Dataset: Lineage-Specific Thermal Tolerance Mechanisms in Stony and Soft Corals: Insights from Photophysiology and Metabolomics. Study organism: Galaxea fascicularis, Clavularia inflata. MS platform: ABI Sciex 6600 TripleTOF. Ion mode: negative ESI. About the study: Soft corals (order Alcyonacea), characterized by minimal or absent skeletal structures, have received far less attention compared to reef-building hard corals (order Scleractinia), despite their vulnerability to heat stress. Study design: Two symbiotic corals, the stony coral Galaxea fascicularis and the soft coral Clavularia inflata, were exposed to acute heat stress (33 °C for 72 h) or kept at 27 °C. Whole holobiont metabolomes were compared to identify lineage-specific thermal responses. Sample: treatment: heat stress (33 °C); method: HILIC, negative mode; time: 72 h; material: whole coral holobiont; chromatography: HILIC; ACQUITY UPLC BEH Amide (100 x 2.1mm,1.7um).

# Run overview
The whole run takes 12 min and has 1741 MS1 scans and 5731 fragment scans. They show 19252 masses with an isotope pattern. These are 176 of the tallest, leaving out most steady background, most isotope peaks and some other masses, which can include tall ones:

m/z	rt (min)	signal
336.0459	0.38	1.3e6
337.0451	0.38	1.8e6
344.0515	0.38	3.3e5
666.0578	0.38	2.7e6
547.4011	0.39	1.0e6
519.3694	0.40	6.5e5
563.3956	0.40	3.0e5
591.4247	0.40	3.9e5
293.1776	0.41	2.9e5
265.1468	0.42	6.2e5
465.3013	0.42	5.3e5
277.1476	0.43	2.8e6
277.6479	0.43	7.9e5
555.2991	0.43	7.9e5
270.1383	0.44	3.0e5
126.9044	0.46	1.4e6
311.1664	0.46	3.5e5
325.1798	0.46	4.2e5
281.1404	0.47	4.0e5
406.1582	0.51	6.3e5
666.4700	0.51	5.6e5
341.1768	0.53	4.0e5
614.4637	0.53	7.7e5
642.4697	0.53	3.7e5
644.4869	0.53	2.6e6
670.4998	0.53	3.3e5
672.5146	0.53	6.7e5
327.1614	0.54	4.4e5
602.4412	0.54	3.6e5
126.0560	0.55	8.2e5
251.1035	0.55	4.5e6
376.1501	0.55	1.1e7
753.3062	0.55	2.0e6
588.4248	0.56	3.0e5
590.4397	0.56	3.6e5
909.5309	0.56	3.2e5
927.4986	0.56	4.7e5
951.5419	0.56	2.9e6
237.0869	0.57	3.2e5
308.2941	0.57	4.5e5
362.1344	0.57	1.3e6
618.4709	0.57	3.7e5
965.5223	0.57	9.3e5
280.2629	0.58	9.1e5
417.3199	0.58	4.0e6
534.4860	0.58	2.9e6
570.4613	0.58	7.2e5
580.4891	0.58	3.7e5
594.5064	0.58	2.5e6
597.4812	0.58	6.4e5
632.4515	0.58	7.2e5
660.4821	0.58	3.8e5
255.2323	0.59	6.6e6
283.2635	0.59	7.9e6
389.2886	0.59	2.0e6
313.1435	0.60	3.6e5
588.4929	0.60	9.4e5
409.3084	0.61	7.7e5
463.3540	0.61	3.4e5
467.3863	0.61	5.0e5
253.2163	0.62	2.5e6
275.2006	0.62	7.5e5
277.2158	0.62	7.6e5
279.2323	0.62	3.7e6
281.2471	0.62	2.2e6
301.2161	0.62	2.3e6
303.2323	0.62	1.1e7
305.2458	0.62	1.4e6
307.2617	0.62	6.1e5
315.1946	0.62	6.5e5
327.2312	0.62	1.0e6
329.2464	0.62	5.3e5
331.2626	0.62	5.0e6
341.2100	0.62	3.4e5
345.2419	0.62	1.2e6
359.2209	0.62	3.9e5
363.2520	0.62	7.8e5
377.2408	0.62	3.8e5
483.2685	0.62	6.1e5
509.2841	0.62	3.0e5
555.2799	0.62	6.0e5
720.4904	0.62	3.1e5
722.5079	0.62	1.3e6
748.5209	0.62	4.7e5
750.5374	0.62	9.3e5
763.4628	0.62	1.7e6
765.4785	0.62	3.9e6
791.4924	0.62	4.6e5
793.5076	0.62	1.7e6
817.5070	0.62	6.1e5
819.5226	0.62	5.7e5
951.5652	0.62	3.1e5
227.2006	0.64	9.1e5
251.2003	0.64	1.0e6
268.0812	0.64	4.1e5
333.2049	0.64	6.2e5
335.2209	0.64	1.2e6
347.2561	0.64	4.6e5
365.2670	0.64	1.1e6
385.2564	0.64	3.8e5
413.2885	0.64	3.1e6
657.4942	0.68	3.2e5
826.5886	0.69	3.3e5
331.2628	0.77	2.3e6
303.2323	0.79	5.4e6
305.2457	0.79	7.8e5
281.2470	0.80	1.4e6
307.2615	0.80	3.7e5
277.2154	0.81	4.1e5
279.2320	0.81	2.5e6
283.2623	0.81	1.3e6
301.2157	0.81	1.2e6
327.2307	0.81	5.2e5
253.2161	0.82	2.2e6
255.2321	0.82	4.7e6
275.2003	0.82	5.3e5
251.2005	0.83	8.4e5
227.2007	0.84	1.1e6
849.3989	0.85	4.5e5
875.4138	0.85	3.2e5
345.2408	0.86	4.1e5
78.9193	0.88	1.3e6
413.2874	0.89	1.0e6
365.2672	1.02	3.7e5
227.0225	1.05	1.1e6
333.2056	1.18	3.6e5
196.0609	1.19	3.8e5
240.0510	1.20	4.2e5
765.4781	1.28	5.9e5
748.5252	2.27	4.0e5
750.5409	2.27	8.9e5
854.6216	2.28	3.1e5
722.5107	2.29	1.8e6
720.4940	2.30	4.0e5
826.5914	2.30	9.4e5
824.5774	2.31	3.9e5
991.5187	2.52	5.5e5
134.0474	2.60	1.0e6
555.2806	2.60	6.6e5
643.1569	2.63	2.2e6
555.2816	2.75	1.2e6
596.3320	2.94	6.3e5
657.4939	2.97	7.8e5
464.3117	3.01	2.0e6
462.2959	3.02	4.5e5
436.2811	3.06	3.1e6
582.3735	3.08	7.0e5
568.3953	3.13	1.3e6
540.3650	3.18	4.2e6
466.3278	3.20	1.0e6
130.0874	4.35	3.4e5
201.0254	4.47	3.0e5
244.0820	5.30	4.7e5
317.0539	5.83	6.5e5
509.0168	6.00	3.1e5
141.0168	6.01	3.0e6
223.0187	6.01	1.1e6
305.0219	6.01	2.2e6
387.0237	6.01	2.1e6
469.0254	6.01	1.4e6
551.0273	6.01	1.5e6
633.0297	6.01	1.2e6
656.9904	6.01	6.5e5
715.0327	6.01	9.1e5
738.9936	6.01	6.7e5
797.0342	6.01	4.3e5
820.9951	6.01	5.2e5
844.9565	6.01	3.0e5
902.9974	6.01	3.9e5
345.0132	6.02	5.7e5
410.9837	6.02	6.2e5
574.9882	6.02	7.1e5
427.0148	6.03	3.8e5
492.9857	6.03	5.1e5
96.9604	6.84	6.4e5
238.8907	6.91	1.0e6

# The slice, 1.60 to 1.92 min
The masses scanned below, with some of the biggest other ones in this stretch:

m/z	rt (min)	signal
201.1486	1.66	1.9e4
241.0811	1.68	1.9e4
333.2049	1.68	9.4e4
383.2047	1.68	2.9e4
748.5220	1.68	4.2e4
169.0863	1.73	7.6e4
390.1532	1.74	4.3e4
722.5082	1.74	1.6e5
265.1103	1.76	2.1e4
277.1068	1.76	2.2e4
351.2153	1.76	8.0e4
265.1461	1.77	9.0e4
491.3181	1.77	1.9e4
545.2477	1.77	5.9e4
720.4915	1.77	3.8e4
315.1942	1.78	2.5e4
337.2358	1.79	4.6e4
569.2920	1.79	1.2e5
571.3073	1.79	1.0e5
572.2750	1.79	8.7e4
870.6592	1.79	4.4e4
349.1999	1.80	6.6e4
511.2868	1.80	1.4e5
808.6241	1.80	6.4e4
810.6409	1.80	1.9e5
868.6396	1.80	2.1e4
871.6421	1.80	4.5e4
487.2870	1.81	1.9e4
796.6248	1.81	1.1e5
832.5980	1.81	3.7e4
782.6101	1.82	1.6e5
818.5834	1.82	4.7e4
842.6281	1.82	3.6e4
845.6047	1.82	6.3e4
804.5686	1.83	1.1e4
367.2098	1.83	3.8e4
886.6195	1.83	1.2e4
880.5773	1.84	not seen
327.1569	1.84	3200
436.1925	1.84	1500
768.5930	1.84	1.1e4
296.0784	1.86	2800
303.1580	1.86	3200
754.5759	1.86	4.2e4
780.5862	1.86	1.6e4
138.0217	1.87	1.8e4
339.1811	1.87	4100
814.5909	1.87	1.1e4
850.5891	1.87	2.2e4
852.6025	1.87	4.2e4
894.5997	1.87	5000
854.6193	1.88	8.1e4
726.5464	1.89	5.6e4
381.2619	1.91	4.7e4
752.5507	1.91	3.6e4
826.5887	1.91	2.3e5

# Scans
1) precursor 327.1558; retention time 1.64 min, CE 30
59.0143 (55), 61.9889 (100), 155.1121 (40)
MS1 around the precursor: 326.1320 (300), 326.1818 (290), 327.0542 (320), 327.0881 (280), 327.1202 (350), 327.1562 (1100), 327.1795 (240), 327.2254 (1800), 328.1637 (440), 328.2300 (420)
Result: Best ion formula, uncertain: C18H24NaO4-. Another ion of the same compound would help confirm this. Some main peaks are unassigned, so the spectrum may be mixed. The spectrum may be mixed.

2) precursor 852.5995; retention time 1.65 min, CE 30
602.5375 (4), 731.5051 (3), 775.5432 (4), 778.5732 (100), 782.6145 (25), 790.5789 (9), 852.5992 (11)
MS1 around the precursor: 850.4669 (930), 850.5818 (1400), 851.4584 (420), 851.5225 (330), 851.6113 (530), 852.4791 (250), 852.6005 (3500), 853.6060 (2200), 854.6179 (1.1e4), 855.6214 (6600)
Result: Best ion formula, uncertain: C48H87NO9P-. This scan alone may not settle the call. Estimated probability 0.90.
Assigned peaks:
m/z 778.5732 C45H81NO7P- loss of C3H6O2

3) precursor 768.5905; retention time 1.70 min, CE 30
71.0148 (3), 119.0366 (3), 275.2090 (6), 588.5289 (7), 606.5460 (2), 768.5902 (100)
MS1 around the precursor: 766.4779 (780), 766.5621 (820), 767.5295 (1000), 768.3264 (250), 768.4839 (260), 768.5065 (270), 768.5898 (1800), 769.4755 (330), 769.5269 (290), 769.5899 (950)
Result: Best ion formula, uncertain: C44H82NO9-. Estimated probability 0.56.
Assigned peaks:
m/z 768.5902 C44H82NO9- (precursor)
m/z 606.5460 C38H72NO4-
m/z 71.0148 C3H3O2-

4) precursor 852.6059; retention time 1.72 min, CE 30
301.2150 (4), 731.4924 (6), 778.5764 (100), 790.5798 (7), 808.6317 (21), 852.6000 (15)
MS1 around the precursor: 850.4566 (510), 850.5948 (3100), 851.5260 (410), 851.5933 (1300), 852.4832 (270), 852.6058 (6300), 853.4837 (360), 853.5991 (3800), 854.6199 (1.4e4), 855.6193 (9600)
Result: Best ion formula, uncertain: C48H87NO9P-. Estimated probability 0.78.
Assigned peaks:
m/z 301.2150 C20H29O2-

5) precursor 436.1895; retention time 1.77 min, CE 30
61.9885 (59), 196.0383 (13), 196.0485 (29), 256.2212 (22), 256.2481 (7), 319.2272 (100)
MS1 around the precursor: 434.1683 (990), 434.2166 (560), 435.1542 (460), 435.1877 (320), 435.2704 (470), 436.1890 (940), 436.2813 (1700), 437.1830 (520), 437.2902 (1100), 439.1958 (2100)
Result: Formula candidates: C22H31NO6P- 0.23; C21H30N3O5S- 0.09. The spectrum may be mixed.

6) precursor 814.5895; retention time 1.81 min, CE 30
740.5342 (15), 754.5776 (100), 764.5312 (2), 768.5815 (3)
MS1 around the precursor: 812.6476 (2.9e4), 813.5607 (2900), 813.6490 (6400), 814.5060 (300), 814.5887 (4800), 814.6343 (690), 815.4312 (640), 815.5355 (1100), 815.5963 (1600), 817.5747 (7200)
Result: A weak lead: PE O-38:3, C43H82NO7P, [M+CH3COO]-. This scan alone may not settle the call. Estimated probability 0.67.
Assigned peaks:
m/z 754.5776 C43H81NO7P- loss of C2H4O2

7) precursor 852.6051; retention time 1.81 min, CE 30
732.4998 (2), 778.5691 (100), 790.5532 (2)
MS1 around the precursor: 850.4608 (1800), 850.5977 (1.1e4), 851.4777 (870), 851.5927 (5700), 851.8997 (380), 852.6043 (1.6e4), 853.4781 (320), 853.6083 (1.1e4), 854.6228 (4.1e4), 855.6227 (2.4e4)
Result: Composition C48H87NO9P-; not identified further. This scan alone may not settle the call. Estimated probability 0.91.
Assigned peaks:
m/z 778.5691 C45H81NO7P- loss of C3H6O2

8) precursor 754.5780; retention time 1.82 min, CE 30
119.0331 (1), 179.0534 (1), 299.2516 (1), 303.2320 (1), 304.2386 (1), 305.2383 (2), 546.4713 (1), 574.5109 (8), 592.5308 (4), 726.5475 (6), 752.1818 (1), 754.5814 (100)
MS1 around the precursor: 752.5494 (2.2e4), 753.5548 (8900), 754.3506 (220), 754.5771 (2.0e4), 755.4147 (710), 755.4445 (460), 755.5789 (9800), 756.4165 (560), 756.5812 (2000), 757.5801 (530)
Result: Likely the lipid HexCer 37:2;O3 (C43H81NO9, [M-H]-). Estimated probability 0.88.
Assigned peaks:
m/z 754.5814 C43H80NO9- (precursor)
m/z 726.5475 C41H76NO9- loss of C2H4
m/z 592.5308 C37H70NO4-
m/z 546.4713 C31H64NO6-
m/z 303.2320 C20H31O2-

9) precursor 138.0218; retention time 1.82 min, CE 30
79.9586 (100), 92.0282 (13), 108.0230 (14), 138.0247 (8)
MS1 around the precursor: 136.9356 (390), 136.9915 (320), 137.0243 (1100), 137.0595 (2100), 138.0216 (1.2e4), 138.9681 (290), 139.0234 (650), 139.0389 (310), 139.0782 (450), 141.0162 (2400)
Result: [M-H]- of C3H9NO3S; best candidate, uncertain: Homotaurine, NCCCS(=O)(=O)O. Estimated probability 0.52.
Chance of each structure for C3H9NO3S [M-H]-:
Homotaurine, NCCCS(=O)(=O)O (0.52)
N-Methyltaurine, CNCCS(=O)(=O)O (0.09)
none of these (0.39)

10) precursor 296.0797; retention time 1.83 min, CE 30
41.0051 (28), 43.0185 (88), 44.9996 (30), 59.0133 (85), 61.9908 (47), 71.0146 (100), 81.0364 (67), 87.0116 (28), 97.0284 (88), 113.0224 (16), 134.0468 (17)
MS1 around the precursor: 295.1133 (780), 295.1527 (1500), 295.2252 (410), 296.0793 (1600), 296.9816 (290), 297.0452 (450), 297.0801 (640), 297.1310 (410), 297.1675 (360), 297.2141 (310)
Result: By mass alone: 71.0146 C3H3O2-, 59.0133 C2H3O2-, 43.0185 C2H3O-.

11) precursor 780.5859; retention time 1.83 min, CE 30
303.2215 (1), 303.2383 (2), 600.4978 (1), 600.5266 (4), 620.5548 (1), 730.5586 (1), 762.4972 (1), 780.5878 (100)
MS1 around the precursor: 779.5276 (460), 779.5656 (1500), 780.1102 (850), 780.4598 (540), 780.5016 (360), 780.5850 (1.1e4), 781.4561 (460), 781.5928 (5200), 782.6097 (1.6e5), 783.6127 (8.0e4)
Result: Best ion formula, uncertain: C45H83NO7P-. Another ion of the same compound would help confirm this. Estimated probability 0.88.
Assigned peaks:
m/z 780.5878 C45H83NO7P- (precursor)
m/z 600.4978 C38H66NO4-

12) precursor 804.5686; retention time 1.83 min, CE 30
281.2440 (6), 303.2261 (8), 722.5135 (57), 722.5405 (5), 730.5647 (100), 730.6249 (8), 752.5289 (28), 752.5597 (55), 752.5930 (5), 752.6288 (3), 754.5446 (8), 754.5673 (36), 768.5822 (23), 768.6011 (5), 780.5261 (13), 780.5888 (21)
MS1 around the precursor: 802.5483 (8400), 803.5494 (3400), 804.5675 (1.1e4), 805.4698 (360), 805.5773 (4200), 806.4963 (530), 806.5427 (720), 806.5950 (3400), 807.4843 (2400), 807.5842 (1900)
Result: Best ion formula, uncertain: C44H83ClNO9-. Another ion of the same compound would help confirm this.

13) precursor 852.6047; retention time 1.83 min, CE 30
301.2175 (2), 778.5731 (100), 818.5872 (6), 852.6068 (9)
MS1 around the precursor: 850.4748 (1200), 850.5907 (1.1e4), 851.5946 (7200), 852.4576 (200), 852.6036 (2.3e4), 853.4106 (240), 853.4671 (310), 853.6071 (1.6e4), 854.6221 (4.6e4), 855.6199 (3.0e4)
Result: Composition C48H87NO9P-; not identified further. This scan alone may not settle the call. Estimated probability 0.91.
Assigned peaks:
m/z 852.6068 C48H87NO9P- (precursor)
m/z 778.5731 C45H81NO7P- loss of C3H6O2

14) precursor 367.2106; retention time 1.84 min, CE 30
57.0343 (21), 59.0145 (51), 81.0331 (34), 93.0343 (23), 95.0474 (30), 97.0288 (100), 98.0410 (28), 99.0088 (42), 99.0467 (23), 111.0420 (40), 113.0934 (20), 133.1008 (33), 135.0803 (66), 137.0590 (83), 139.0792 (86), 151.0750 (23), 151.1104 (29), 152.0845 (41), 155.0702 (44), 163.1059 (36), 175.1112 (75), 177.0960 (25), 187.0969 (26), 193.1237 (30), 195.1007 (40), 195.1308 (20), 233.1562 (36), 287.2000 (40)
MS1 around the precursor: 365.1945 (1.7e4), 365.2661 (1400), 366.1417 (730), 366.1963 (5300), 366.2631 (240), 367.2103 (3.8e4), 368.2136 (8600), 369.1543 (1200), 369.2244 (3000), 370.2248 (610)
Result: Best ion formula, uncertain: C20H31O6-. Estimated probability 0.80.
Assigned peaks:
m/z 287.2000 C19H27O2- loss of CH4O4
m/z 233.1562 C15H21O2-
m/z 195.1007 C11H15O3-
m/z 193.1237 C12H17O2-
m/z 187.0969 C9H15O4-
m/z 175.1112 C12H15O-
m/z 155.0702 C8H11O3-
m/z 151.0750 C9H11O2-
m/z 137.0590 C8H9O2-
m/z 135.0803 C9H11O-
m/z 133.1008 C10H13-
m/z 99.0088 C4H3O3-
m/z 97.0288 C5H5O2-
m/z 93.0343 C6H5O-
m/z 81.0331 C5H5O-
m/z 59.0145 C2H3O2-
m/z 57.0343 C3H5O-

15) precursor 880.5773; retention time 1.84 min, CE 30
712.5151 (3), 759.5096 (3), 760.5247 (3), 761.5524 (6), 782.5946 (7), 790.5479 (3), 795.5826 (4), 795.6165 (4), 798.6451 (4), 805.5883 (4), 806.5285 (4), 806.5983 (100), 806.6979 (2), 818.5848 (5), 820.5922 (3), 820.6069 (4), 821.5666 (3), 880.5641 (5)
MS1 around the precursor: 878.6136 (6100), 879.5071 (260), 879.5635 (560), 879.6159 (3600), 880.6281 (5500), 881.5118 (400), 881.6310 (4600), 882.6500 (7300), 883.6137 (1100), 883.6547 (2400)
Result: Best ion formula, uncertain: C46H88ClNO10P-. Another ion of the same compound would help confirm this. Estimated probability 0.68.

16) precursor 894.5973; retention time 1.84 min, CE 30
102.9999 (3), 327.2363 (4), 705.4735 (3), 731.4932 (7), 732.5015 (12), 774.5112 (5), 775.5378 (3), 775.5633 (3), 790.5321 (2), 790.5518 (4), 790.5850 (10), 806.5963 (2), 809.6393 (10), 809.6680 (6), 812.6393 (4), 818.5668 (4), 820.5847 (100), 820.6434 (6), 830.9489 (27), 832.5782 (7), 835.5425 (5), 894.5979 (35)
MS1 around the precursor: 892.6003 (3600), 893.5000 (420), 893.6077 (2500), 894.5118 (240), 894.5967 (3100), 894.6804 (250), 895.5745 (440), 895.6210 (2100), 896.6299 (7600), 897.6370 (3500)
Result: Likely the lipid PC 40:6 (C48H84NO8P, [M+CH3COO]-). The selected precursor is its M+2 isotope peak. Estimated probability 0.81.

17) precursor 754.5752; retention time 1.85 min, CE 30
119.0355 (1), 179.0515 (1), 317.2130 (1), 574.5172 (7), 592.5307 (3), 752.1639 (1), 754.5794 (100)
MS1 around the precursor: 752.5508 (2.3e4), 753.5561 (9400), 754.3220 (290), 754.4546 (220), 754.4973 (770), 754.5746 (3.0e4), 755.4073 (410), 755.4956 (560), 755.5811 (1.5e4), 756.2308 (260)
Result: C43H80NO9-; most likely C43H81NO9 as [M-H]-. No structure assigned. Estimated probability 0.98. Likely class: Sphingolipids.
Assigned peaks:
m/z 754.5794 C43H80NO9- (precursor)
m/z 592.5307 C37H70NO4-
m/z 574.5172 C37H68NO3-
m/z 317.2130 C20H29O3-
m/z 179.0515 C13H7O-
m/z 119.0355 C4H7O4-

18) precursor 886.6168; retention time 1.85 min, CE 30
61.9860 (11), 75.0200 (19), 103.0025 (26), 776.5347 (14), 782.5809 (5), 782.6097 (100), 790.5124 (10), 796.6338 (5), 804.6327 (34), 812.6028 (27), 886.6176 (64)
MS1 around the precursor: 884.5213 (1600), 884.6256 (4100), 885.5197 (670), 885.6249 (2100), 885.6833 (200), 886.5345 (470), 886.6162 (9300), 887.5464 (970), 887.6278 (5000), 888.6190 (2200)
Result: Best ion formula, uncertain: C48H89NO11P-. Another ion of the same compound would help confirm this.

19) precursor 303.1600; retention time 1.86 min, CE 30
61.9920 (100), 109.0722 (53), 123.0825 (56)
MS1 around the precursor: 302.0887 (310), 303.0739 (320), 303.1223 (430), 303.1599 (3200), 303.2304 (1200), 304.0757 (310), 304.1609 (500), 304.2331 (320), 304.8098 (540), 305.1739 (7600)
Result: Best ion formula, uncertain: C18H23O4-. This scan alone may not settle the call. Some main peaks are unassigned, so the spectrum may be mixed.

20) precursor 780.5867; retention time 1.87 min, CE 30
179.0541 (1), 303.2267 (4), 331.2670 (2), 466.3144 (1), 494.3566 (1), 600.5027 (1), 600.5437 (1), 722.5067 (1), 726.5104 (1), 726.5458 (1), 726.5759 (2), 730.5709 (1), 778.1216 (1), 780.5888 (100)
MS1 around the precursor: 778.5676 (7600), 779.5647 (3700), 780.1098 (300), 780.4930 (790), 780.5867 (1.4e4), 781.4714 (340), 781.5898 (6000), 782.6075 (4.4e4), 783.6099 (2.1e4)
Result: A weak lead: PE O-40:4, C45H84NO7P, [M-H]-. Estimated probability 0.53.
Assigned peaks:
m/z 780.5888 C45H83NO7P- (precursor)
m/z 730.5709 C41H81NO7P- loss of C4H2
m/z 726.5759 C42H81NO6P- loss of C3H2O
m/z 726.5458 C41H77NO7P- loss of C4H6
m/z 722.5067 C41H73NO7P- loss of C4H10
m/z 600.5437 C36H75NO3P-
m/z 494.3566 C25H53NO6P-

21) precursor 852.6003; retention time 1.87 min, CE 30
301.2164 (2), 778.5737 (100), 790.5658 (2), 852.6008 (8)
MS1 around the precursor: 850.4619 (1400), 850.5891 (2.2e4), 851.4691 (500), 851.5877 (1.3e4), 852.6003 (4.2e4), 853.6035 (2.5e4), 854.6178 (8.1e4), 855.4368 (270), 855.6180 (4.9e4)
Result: Likely the lipid PC O-38:5 (C46H84NO7P, [M+CH3COO]-). Estimated probability 0.78.
Assigned peaks:
m/z 852.6008 C48H87NO9P- (precursor)
m/z 778.5737 C45H81NO7P- loss of C3H6O2

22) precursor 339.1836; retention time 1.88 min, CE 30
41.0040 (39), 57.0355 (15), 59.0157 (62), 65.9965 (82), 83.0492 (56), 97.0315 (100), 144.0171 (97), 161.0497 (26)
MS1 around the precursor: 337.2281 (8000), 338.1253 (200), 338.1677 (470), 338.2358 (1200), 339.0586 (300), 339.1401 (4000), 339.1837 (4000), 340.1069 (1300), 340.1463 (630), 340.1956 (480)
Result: By mass alone: 57.0355 C3H5O-, 41.0040 C2HO-. The spectrum may be mixed.

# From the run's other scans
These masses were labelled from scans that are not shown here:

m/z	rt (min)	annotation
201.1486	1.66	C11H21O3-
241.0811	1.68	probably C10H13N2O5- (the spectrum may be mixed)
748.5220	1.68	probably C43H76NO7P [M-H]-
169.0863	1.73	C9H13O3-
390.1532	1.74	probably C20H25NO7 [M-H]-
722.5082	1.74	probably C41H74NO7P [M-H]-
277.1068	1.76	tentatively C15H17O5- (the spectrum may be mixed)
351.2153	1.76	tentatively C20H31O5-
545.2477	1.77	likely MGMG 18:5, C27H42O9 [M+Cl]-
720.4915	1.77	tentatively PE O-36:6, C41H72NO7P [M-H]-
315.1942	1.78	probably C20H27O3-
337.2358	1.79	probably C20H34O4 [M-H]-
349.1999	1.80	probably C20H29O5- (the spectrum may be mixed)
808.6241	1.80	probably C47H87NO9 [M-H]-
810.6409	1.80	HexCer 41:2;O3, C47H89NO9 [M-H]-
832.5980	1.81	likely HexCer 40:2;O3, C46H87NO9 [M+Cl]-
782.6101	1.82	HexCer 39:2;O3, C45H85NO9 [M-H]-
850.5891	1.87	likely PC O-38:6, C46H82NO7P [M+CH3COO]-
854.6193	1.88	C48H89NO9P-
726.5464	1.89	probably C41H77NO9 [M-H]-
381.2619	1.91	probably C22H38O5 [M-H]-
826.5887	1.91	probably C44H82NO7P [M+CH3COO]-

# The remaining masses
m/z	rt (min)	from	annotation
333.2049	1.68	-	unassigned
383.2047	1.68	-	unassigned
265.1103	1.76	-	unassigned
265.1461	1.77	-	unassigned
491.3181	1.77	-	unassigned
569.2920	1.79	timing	probably [M+CH3COO]- of the molecule that gives 545.2477 (likely MGMG 18:5)
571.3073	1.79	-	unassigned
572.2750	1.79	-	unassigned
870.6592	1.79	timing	probably [M+CH3COO]- of the molecule that gives 810.6409 (HexCer 41:2;O3)
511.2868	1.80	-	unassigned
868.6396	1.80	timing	probably [M+CH3COO]- of the molecule that gives 808.6241 (C47H87NO9)
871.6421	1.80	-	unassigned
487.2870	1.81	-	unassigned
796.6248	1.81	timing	probably [M-H]- of the molecule that gives 832.5980 (likely HexCer 40:2;O3)
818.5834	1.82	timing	probably [M+Cl]- of the molecule that gives 782.6101 (HexCer 39:2;O3)
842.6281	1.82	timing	probably [M+CH3COO]- of the molecule that gives 782.6101 (HexCer 39:2;O3)
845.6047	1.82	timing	probably [M+NO3]- of the molecule that gives 782.6101 (HexCer 39:2;O3)
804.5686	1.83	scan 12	tentatively C44H83ClNO9-
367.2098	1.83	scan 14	tentatively C20H31O6-
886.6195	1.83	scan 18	tentatively C48H89NO11P-
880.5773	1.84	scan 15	tentatively C46H88ClNO10P- (not in the survey scan, so doubtful)
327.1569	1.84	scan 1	tentatively C18H24NaO4- (the spectrum may be mixed)
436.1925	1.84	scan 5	unassigned
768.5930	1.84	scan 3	tentatively C44H82NO9-
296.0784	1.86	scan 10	unassigned
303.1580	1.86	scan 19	tentatively C18H23O4- (the spectrum may be mixed)
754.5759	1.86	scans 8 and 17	likely HexCer 37:2;O3, C43H81NO9 [M-H]-
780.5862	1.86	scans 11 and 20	tentatively PE O-40:4, C45H84NO7P [M-H]-
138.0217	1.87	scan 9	tentatively Homotaurine, C3H9NO3S [M-H]-
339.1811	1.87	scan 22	unassigned
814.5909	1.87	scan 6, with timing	tentatively PE O-38:3, C43H82NO7P [M+CH3COO]-, though it may just be [M+CH3COO]- of the molecule that gives 754.5759 (likely HexCer 37:2;O3)
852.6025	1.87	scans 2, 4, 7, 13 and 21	likely PC O-38:5, C46H84NO7P [M+CH3COO]-
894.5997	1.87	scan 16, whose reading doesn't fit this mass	unassigned
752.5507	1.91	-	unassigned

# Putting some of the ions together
- At 1.77 min, 2 masses probably come from one molecule, likely MGMG 18:5 (C27H42O9): 545.2477 [M+Cl]- and 569.2920 [M+CH3COO]-.
- At 1.80 min, 2 masses probably come from one molecule, HexCer 41:2;O3 (C47H89NO9): 810.6409 [M-H]- and 870.6592 [M+CH3COO]-.
- At 1.80 min, 2 masses probably come from one molecule, C47H87NO9: 808.6241 [M-H]- and 868.6396 [M+CH3COO]-.
- At 1.81 min, 2 masses probably come from one molecule, likely HexCer 40:2;O3 (C46H87NO9): 832.5980 [M+Cl]- and 796.6248 [M-H]-.
- At 1.82 min, 4 masses probably come from one molecule, HexCer 39:2;O3 (C45H85NO9): 782.6101 [M-H]-, 842.6281 [M+CH3COO]-, 818.5834 [M+Cl]- and 845.6047 [M+NO3]-.